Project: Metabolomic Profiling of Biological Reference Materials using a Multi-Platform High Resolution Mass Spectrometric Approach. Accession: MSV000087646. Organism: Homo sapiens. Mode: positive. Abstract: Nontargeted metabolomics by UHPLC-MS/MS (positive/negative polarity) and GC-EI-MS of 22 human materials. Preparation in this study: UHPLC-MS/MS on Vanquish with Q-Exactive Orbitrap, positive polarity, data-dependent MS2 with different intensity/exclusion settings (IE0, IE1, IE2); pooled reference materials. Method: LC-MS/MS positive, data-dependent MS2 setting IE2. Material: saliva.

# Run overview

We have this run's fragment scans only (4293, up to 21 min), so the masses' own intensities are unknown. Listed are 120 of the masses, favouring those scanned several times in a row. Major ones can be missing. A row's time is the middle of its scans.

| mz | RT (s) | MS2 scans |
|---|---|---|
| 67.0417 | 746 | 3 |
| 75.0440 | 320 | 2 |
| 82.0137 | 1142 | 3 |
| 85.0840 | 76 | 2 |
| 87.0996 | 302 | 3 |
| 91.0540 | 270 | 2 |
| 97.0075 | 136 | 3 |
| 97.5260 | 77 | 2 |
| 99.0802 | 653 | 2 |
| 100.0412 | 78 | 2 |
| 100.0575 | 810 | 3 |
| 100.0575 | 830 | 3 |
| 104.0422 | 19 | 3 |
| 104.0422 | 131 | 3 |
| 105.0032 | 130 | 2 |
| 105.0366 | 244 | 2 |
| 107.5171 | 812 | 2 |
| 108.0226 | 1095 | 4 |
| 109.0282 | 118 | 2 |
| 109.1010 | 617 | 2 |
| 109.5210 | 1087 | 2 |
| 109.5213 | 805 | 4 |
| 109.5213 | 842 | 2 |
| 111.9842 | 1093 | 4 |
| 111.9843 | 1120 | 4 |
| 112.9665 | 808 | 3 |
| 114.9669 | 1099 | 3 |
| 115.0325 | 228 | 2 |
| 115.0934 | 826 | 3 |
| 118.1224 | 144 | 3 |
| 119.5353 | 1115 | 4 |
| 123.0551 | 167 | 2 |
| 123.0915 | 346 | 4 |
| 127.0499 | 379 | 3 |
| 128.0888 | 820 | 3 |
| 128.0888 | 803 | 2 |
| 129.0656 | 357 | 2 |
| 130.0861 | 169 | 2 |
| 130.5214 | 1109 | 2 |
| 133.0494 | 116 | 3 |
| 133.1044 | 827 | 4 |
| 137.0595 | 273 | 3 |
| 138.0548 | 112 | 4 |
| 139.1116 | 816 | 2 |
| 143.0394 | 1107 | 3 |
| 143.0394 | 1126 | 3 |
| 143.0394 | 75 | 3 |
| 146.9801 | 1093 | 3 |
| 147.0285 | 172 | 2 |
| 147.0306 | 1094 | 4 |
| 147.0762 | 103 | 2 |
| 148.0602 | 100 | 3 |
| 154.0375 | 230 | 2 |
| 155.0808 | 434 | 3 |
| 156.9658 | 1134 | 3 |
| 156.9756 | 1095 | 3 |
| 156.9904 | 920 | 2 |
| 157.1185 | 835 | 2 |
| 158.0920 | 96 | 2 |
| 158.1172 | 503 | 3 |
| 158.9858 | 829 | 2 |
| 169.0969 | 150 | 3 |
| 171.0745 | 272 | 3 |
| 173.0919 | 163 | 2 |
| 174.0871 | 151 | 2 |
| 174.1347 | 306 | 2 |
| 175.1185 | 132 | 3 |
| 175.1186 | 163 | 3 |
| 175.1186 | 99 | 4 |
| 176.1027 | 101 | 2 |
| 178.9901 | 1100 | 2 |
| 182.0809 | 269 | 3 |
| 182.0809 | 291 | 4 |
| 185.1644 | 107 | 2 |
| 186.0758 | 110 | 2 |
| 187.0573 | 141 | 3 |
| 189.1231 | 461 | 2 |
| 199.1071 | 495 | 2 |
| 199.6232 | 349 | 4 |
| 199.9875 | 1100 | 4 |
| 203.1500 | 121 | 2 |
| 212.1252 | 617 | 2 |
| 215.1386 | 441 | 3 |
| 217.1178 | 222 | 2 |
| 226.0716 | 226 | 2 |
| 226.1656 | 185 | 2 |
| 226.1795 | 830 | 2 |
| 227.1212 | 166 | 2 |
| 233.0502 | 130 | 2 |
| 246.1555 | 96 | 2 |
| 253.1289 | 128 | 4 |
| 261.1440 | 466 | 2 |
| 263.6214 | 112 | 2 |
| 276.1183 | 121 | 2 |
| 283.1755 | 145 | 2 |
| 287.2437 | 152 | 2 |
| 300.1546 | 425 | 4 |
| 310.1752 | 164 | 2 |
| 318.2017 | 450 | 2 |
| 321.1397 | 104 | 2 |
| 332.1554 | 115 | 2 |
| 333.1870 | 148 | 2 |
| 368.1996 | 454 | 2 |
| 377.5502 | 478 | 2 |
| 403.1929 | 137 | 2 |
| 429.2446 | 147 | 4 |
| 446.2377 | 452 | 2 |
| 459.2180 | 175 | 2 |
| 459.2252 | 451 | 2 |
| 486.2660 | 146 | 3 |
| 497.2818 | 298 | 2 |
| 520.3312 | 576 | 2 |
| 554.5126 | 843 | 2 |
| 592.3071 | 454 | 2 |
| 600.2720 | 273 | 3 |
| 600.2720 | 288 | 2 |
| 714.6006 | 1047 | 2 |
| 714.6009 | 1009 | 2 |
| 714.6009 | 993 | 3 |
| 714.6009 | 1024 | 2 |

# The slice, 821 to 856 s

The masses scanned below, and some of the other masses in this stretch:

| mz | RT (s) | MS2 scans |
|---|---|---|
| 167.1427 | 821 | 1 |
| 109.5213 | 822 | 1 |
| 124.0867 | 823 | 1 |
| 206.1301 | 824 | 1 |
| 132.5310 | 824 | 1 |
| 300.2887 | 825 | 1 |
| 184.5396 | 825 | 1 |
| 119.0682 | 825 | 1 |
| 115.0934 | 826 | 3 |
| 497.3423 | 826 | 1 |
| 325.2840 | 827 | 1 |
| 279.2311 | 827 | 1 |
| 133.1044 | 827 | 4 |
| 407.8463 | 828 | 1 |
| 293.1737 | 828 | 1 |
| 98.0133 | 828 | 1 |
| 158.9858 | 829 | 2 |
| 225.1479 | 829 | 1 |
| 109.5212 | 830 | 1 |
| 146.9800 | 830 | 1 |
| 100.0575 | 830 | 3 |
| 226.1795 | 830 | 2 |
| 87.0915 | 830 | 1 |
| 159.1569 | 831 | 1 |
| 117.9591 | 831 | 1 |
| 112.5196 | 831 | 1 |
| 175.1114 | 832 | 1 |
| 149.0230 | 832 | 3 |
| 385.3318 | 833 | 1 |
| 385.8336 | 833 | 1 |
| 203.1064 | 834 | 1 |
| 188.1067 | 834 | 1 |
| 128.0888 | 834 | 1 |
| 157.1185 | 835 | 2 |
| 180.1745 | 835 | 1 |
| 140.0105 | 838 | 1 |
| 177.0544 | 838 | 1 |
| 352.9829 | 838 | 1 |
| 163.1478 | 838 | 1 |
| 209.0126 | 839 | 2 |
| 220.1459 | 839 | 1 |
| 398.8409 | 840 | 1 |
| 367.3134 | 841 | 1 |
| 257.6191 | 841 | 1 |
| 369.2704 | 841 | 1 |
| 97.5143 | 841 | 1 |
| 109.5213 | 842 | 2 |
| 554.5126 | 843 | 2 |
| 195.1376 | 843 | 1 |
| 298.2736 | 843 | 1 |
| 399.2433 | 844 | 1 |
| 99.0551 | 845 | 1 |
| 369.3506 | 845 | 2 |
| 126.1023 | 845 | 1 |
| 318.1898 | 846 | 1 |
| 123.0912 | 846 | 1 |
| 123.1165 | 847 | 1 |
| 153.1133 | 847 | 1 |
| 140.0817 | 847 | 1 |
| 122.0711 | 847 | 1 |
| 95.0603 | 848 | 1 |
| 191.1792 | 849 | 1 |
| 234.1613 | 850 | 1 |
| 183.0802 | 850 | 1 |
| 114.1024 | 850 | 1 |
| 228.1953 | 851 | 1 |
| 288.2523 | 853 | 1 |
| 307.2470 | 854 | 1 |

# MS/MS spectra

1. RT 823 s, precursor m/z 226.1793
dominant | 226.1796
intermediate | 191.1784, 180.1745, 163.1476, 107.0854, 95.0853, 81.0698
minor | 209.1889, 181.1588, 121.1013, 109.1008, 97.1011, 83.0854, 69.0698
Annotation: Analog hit: FA 13:1;O2 | [M+H-H2O]+ | delta -0.9840 | +HN -O. (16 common, 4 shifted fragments) That gives C13H24NO2+. The link is tentative.
Peaks: 69.0698: C5H9+; 81.0698: C6H9+; 83.0854: C6H11+; 95.0853: C7H11+; 97.1011: C7H13+; 107.0854: C8H11+; 109.1008: C8H13+; 121.1013: C9H13+; 163.1476: C12H19+ (loss of CH5NO2); 180.1745: C12H22N+ (loss of CH2O2); 181.1588: C12H21O+ (loss of CH3NO); 226.1796: precursor

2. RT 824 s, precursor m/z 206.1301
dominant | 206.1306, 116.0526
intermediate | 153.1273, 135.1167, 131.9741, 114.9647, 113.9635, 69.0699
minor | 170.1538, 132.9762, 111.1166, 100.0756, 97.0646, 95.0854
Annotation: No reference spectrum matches. No formula scored well. Precursor loses HCl to 170.1538. Low-mass fragments fit 170.1538 C10H20NO+, 153.1273 C10H17O+, 135.1167 C10H15+, 111.1166 C8H15+, 100.0756 C5H10NO+, 97.0646 C6H9O+, 95.0854 C7H11+, 69.0699 C5H9+.

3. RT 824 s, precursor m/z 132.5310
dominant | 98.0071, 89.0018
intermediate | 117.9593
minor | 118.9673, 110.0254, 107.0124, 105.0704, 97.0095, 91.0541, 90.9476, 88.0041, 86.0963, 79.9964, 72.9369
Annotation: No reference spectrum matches. No formula scored well.

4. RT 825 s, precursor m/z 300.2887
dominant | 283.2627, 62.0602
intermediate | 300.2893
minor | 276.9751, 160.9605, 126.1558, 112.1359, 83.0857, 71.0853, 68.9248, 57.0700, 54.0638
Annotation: Fragments are those of a N-acylethanolamine. Mass fits NAE 16:0, C18H37NO2, as [M+H]+.
Peaks: 57.0700: C4H9+; 62.0602: C2H8NO+; 83.0857: C6H11+; 283.2627: C18H35O2+ (loss of NH3); 300.2893: precursor

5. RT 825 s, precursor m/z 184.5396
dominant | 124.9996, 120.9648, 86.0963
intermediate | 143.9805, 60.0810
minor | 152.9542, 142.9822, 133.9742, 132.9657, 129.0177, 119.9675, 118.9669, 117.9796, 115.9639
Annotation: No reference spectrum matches. No formula scored well.

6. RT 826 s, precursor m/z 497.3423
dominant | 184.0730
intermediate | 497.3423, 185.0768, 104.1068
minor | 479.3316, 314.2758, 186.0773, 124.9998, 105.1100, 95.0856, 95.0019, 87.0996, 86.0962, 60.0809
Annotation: Ion formula C24H51NO7P+; adduct and structure open. (p = 0.98) Likely class: Glycerophospholipids. The selected precursor is its M+1 isotope peak.

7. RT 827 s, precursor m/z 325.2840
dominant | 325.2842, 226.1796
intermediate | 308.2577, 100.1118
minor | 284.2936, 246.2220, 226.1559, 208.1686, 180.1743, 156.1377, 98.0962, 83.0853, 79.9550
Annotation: Ion formula C19H37N2O2+; adduct and structure open. (p = 0.98).
Peaks: 100.1118: C6H14N+; 180.1743: C12H22N+; 208.1686: C13H22NO+; 226.1796: C13H24NO2+ (loss of C6H13N); 308.2577: C19H34NO2+ (loss of NH3); 325.2842: precursor

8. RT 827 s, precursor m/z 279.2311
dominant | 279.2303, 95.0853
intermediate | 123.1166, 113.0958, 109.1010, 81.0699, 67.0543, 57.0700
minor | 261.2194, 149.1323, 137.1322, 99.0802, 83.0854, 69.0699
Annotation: Ion formula C18H31O2+; adduct and structure open. (p = 1.00). Likely class: Fatty Acyls.
Peaks: 57.0700: C4H9+; 67.0543: C5H7+; 69.0699: C5H9+; 81.0699: C6H9+; 83.0854: C6H11+; 95.0853: C7H11+; 99.0802: C6H11O+; 109.1010: C8H13+; 113.0958: C7H13O+; 123.1166: C9H15+; 137.1322: C10H17+; 149.1323: C11H17+; 279.2303: precursor

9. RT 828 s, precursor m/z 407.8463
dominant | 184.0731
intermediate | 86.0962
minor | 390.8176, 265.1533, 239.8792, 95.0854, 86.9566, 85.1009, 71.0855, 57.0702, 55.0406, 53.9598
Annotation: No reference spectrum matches. No formula scored well. Low-mass fragments fit 95.0854 C7H11+, 86.0962 C5H12N+, 85.1009 C6H13+, 71.0855 C5H11+, 57.0702 C4H9+.

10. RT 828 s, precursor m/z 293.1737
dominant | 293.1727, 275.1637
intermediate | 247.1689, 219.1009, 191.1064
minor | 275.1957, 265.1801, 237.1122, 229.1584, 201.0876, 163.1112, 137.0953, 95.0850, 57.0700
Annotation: Ion formula C17H25O4+; adduct and structure open. (p = 0.99).
Peaks: 57.0700: C4H9+; 95.0850: C7H11+; 137.0953: C9H13O+; 163.1112: C11H15O+; 191.1064: C12H15O2+; 219.1009: C13H15O3+ (loss of C4H10O); 229.1584: C16H21O+ (loss of CH2O2 + H2O); 237.1122: C13H17O4+ (loss of C4H8); 247.1689: C16H23O2+ (loss of CH2O2); 265.1801: C16H25O3+ (loss of CO); 275.1637: C17H23O3+ (loss of H2O); 293.1727: precursor

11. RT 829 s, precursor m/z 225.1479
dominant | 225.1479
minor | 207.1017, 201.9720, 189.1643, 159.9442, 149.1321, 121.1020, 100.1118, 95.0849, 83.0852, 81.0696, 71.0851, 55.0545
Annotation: Best ion formula, uncertain: C13H21O3+. This ion alone may not settle the call.

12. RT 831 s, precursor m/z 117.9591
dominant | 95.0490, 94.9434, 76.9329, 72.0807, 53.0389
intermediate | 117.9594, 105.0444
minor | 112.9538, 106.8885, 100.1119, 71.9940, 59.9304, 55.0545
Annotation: Reads as inorganic or metal-containing ion. (p = 0.80)

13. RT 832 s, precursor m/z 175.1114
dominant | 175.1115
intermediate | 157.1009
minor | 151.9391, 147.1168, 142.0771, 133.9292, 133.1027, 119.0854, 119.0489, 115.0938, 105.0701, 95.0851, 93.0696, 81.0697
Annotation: Ion formula C12H15O+; adduct and structure open. (p = 1.00).
Peaks: 81.0697: C6H9+ (loss of C6H6O); 105.0701: C8H9+ (loss of C4H6O); 119.0489: C8H7O+ (loss of C4H8); 119.0854: C9H11+ (loss of C3H4O); 142.0771: C11H10+•; 147.1168: C11H15+ (loss of CO); 157.1009: C12H13+ (loss of H2O); 175.1115: precursor

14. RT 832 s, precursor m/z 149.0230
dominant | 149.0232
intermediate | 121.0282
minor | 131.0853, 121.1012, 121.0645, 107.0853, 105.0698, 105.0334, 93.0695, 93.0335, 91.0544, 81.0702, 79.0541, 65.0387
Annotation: Ion formula C8H5O3+; adduct and structure open. (p = 1.00).
Peaks: 65.0387: C5H5+ (loss of C3O3); 93.0335: C6H5O+ (loss of C2O2); 105.0334: C7H5O+ (loss of CO2); 121.0282: C7H5O2+ (loss of CO); 149.0232: precursor

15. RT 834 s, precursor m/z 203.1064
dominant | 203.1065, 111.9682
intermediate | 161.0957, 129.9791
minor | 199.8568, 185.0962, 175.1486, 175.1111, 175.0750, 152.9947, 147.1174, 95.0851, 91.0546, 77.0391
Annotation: Ion formula C13H15O2+; adduct and structure open.

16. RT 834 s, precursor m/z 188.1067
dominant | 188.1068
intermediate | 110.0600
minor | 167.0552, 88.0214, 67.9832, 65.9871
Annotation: Likely formula C12H13NO ([M+H]+, ion C12H14NO+). (p = 0.90).
Peaks: 110.0600: C6H8NO+ (loss of C6H6); 188.1068: precursor

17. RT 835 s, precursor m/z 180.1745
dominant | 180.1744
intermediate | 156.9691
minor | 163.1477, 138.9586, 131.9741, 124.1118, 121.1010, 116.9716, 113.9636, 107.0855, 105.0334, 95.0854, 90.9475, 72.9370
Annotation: Likely formula C12H21N ([M+H]+, ion C12H22N+).

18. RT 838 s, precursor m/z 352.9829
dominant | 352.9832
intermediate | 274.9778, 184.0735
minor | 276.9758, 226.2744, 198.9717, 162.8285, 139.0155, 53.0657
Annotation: Reads as inorganic or metal-containing ion. (p = 0.80)

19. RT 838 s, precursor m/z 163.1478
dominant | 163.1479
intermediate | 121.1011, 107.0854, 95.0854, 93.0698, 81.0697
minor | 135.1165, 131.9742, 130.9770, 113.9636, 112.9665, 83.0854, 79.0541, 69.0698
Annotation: Comes out with scan 17, and the two masses fit one molecule, C12H21N, as [M+H]+ there and [M+H-NH3]+ here. The ion is then C12H19+.
Peaks: 69.0698: C5H9+ (loss of C7H10); 79.0541: C6H7+ (loss of C6H12); 81.0697: C6H9+ (loss of C6H10); 83.0854: C6H11+ (loss of C6H8); 93.0698: C7H9+ (loss of C5H10); 95.0854: C7H11+ (loss of C5H8); 107.0854: C8H11+ (loss of C4H8); 121.1011: C9H13+ (loss of C3H6); 135.1165: C10H15+ (loss of C2H4); 163.1479: precursor

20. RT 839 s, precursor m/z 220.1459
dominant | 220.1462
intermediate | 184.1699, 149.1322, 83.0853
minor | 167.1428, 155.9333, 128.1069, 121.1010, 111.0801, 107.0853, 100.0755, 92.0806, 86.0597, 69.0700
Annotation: Best ion formula, uncertain: C11H23ClNO+. (p = 0.78).
Peaks: 69.0700: C5H9+; 83.0853: C6H11+; 86.0597: C4H8NO+; 100.0755: C5H10NO+; 107.0853: C8H11+; 111.0801: C7H11O+; 128.1069: C7H14NO+ (loss of C4H9Cl); 184.1699: C11H22NO+ (loss of HCl); 220.1462: precursor

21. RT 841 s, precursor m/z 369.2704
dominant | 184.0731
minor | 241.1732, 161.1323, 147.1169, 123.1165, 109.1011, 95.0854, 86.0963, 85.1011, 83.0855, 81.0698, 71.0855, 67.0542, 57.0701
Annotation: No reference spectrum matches. No formula scored well. Low-mass fragments fit 161.1323 C12H17+, 147.1169 C11H15+, 109.1011 C8H13+, 95.0854 C7H11+, 85.1011 C6H13+, 83.0855 C6H11+, 81.0698 C6H9+, 71.0855 C5H11+, 57.0701 C4H9+.

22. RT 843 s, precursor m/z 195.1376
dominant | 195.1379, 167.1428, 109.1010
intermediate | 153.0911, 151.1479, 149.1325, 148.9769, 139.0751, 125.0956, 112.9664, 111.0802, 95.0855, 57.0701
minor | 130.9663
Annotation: Ion formula C12H19O2+; adduct and structure open. (p = 1.00).
Peaks: 57.0701: C4H9+; 95.0855: C7H11+; 109.1010: C8H13+ (loss of C4H6O2); 111.0802: C7H11O+ (loss of C5H8O); 125.0956: C8H13O+ (loss of C4H6O); 139.0751: C8H11O2+ (loss of C4H8); 149.1325: C11H17+ (loss of CH2O2); 151.1479: C11H19+ (loss of CO2); 153.0911: C9H13O2+ (loss of C3H6); 167.1428: C11H19O+ (loss of CO); 195.1379: precursor

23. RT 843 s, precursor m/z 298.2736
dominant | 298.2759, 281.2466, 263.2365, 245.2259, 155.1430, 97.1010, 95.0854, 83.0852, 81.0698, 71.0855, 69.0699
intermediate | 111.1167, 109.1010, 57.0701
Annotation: Ion formula C18H36NO2+; adduct and structure open. (p = 1.00).
Peaks: 57.0701: C4H9+; 69.0699: C5H9+; 71.0855: C5H11+; 81.0698: C6H9+; 83.0852: C6H11+; 95.0854: C7H11+; 97.1010: C7H13+; 109.1010: C8H13+; 111.1167: C8H15+; 155.1430: C10H19O+; 245.2259: C18H29+ (loss of 2 H2O + NH3); 263.2365: C18H31O+ (loss of H2O + NH3); 281.2466: C18H33O2+ (loss of NH3); 298.2759: precursor

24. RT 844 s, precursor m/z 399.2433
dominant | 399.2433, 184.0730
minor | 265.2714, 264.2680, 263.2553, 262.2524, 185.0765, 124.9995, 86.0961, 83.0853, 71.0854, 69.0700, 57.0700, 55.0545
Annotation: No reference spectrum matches. No formula scored well. Low-mass fragments fit 86.0961 C5H12N+, 57.0700 C4H9+.

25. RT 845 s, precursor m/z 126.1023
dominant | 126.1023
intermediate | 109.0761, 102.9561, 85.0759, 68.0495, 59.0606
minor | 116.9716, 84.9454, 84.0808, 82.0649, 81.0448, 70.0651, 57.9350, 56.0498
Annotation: Ion formula C6H12N3+; adduct and structure open. (p = 1.00).
Peaks: 56.0498: C3H6N+ (loss of C3H6N2); 59.0606: C2H7N2+ (loss of C4H5N); 68.0495: C4H6N+ (loss of C2H6N2); 70.0651: C4H8N+ (loss of C2H4N2); 81.0448: C4H5N2+ (loss of C2H7N); 82.0649: C5H8N+ (loss of CH4N2); 84.0808: C5H10N+ (loss of CH2N2); 85.0759: C4H9N2+ (loss of C2H3N); 109.0761: C6H9N2+ (loss of NH3); 126.1023: precursor

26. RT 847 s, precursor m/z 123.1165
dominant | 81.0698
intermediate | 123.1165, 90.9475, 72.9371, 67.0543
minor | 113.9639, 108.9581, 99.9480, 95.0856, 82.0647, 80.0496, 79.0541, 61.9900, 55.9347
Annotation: Ion formula C9H15+; adduct and structure open. This scan alone may not settle the call. (p = 0.98).
Peaks: 67.0543: C5H7+ (loss of C4H8); 79.0541: C6H7+ (loss of C3H8); 81.0698: C6H9+ (loss of C3H6); 95.0856: C7H11+ (loss of C2H4); 123.1165: precursor

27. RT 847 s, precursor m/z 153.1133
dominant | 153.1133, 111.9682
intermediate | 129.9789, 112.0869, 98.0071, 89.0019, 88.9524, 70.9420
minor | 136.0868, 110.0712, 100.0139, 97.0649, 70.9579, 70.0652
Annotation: Ion formula C7H13N4+; adduct and structure open. Much of the strong signal is not assigned to this ion.

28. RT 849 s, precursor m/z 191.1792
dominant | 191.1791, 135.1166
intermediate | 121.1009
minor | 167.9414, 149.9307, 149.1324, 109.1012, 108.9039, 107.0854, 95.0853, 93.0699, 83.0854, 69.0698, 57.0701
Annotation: Ion formula C14H23+; adduct and structure open. (p = 1.00).
Candidates for C14H24O [M+H-H2O]+, with the chance of each: CC(C)=CC1(O)C2(C)CCC(C2)C1(C)C (8%); 2-methyl-4-(2,6,6-trimethylcyclohexen-1-yl)but-3-en-2-ol, CC1=C(C=CC(C)(C)O)C(C)(C)CCC1 (4%); 1,2,3,3,5,6-hexamethylbicyclo[2.2.2]oct-5-en-2-ol, CC1=C(C)C2(C)CCC1C(C)(C)C2(C)O (3%); none of these (85%)
Peaks: 69.0698: C5H9+; 83.0854: C6H11+; 93.0699: C7H9+ (loss of C7H14); 95.0853: C7H11+ (loss of C7H12); 107.0854: C8H11+ (loss of C6H12); 109.1012: C8H13+ (loss of C6H10); 121.1009: C9H13+ (loss of C5H10); 135.1166: C10H15+ (loss of C4H8); 149.1324: C11H17+ (loss of C3H6); 191.1791: precursor

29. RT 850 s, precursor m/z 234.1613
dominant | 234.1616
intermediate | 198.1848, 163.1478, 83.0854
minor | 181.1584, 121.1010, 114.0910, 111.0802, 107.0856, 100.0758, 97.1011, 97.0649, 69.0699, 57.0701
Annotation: Best ion formula, uncertain: C12H25ClNO+. (p = 0.79).
Peaks: 57.0701: C4H9+; 69.0699: C5H9+; 83.0854: C6H11+; 97.0649: C6H9O+; 97.1011: C7H13+; 100.0758: C5H10NO+; 107.0856: C8H11+; 111.0802: C7H11O+; 114.0910: C6H12NO+; 121.1010: C9H13+; 198.1848: C12H24NO+ (loss of HCl); 234.1616: precursor

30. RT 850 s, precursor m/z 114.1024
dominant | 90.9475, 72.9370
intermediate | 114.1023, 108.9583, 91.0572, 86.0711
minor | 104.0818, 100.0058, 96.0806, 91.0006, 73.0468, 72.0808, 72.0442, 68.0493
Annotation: Best ion formula, uncertain: C5H12N3+.

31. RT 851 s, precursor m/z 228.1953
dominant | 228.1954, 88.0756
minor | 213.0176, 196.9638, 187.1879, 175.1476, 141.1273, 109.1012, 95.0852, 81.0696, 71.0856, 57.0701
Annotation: Likely formula C13H25NO2 ([M+H]+, ion C13H26NO2+). (p = 0.84).
Candidates for C13H25NO2 [M+H]+, with the chance of each: 4-Nonanoylmorpholine, CCCCCCCCC(=O)N1CCOCC1 (39%); none of these (61%)
Peaks: 71.0856: C5H11+; 88.0756: C4H10NO+; 109.1012: C8H13+; 141.1273: C9H17O+ (loss of C4H9NO); 175.1476: C13H19+ (loss of 2 H2O + NH3); 228.1954: precursor

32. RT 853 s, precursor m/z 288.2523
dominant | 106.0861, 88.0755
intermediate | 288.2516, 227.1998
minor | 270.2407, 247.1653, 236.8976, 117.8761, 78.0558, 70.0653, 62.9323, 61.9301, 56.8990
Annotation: Neutral formula C16H33NO3 ([M+H]+); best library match Lauryl diethanolamide, SMILES CCCCCCCCCCCC(=O)N(CCO)CCO. Chain, branch and double-bond positions are not determined. Compound class: Lipids and lipid-like molecules / Fatty Acyls.
Peaks: 70.0653: C4H8N+; 88.0755: C4H10NO+; 106.0861: C4H12NO2+; 227.1998: C14H27O2+ (loss of C2H7NO); 288.2516: precursor

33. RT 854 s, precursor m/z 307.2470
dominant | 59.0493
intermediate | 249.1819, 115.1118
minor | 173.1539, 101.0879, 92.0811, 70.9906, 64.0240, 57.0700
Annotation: Likely formula C16H34O5 ([M+H]+, ion C16H35O5+). (p = 0.96). Likely class: Organooxygen compounds.
Peaks: 57.0700: C4H9+; 59.0493: C3H7O+; 115.1118: C7H15O+; 173.1539: C10H21O2+

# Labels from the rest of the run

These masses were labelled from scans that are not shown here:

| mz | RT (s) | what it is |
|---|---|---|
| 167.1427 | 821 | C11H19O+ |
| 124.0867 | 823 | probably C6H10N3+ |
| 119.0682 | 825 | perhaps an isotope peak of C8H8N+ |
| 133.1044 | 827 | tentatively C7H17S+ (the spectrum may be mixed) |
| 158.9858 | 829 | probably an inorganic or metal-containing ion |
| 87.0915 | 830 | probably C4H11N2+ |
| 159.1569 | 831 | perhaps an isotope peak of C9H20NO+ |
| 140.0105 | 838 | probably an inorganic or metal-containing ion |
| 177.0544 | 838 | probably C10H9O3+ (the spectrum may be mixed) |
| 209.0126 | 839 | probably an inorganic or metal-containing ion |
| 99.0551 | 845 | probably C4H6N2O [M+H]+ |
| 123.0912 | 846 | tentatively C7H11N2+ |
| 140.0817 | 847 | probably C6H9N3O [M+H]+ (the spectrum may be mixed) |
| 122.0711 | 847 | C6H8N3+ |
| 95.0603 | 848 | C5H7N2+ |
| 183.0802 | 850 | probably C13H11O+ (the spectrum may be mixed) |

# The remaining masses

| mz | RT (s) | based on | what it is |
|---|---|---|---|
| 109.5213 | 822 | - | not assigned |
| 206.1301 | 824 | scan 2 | not assigned |
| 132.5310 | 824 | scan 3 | not assigned |
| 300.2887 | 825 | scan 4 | NAE 16:0, C18H37NO2 [M+H]+ |
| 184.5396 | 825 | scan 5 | not assigned |
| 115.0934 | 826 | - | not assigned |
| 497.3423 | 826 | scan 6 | perhaps an isotope peak of C24H51NO7P+ |
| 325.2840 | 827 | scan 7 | C19H37N2O2+ |
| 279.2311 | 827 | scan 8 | C18H31O2+ |
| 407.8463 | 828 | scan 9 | not assigned |
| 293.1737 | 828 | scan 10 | C17H25O4+ |
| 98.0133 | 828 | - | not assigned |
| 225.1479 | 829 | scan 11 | tentatively C13H21O3+ |
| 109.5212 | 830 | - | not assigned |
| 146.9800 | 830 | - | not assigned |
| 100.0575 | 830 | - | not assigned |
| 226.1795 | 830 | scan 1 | C13H24NO2+ |
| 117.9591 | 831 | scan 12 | probably an inorganic or metal-containing ion |
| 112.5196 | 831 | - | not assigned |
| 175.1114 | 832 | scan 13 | C12H15O+ |
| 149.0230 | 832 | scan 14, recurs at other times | C8H5O3+ (perhaps background, or a peak's tail) |
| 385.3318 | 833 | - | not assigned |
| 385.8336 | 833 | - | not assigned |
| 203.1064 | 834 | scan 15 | probably C13H15O2+ |
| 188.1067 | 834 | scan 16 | probably C12H13NO [M+H]+ |
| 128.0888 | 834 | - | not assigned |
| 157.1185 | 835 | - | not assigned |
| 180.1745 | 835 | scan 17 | probably C12H21N [M+H]+ |
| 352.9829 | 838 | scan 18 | probably an inorganic or metal-containing ion |
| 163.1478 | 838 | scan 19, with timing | probably [M+H-NH3]+ of the molecule that gives 180.1745 (C12H21N) |
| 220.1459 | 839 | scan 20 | tentatively C11H23ClNO+ |
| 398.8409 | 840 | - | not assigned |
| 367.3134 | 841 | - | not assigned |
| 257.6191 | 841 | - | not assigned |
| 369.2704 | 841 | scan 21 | not assigned |
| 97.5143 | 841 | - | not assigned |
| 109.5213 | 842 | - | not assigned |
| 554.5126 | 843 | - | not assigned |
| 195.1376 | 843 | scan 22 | C12H19O2+ |
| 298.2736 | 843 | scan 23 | C18H36NO2+ |
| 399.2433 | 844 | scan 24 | not assigned |
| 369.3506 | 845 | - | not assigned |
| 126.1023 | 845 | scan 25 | C6H12N3+ |
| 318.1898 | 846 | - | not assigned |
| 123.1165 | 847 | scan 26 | probably C9H15+ |
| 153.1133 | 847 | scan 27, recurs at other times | probably C7H13N4+ (the spectrum may be mixed) (perhaps background, or a peak's tail) |
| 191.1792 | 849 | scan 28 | C14H23+ |
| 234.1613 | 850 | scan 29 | tentatively C12H25ClNO+ |
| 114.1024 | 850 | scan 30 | tentatively C5H12N3+ |
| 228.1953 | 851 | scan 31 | probably C13H25NO2 [M+H]+ |
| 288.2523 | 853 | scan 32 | putatively Lauryl diethanolamide or an isomer, C16H33NO3 [M+H]+, usually a lab contaminant |
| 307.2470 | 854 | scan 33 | probably C16H34O5 [M+H]+ |

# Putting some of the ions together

- At 835 s, 2 masses probably come from one molecule, C12H21N: 180.1745 [M+H]+ and 163.1478 [M+H-NH3]+.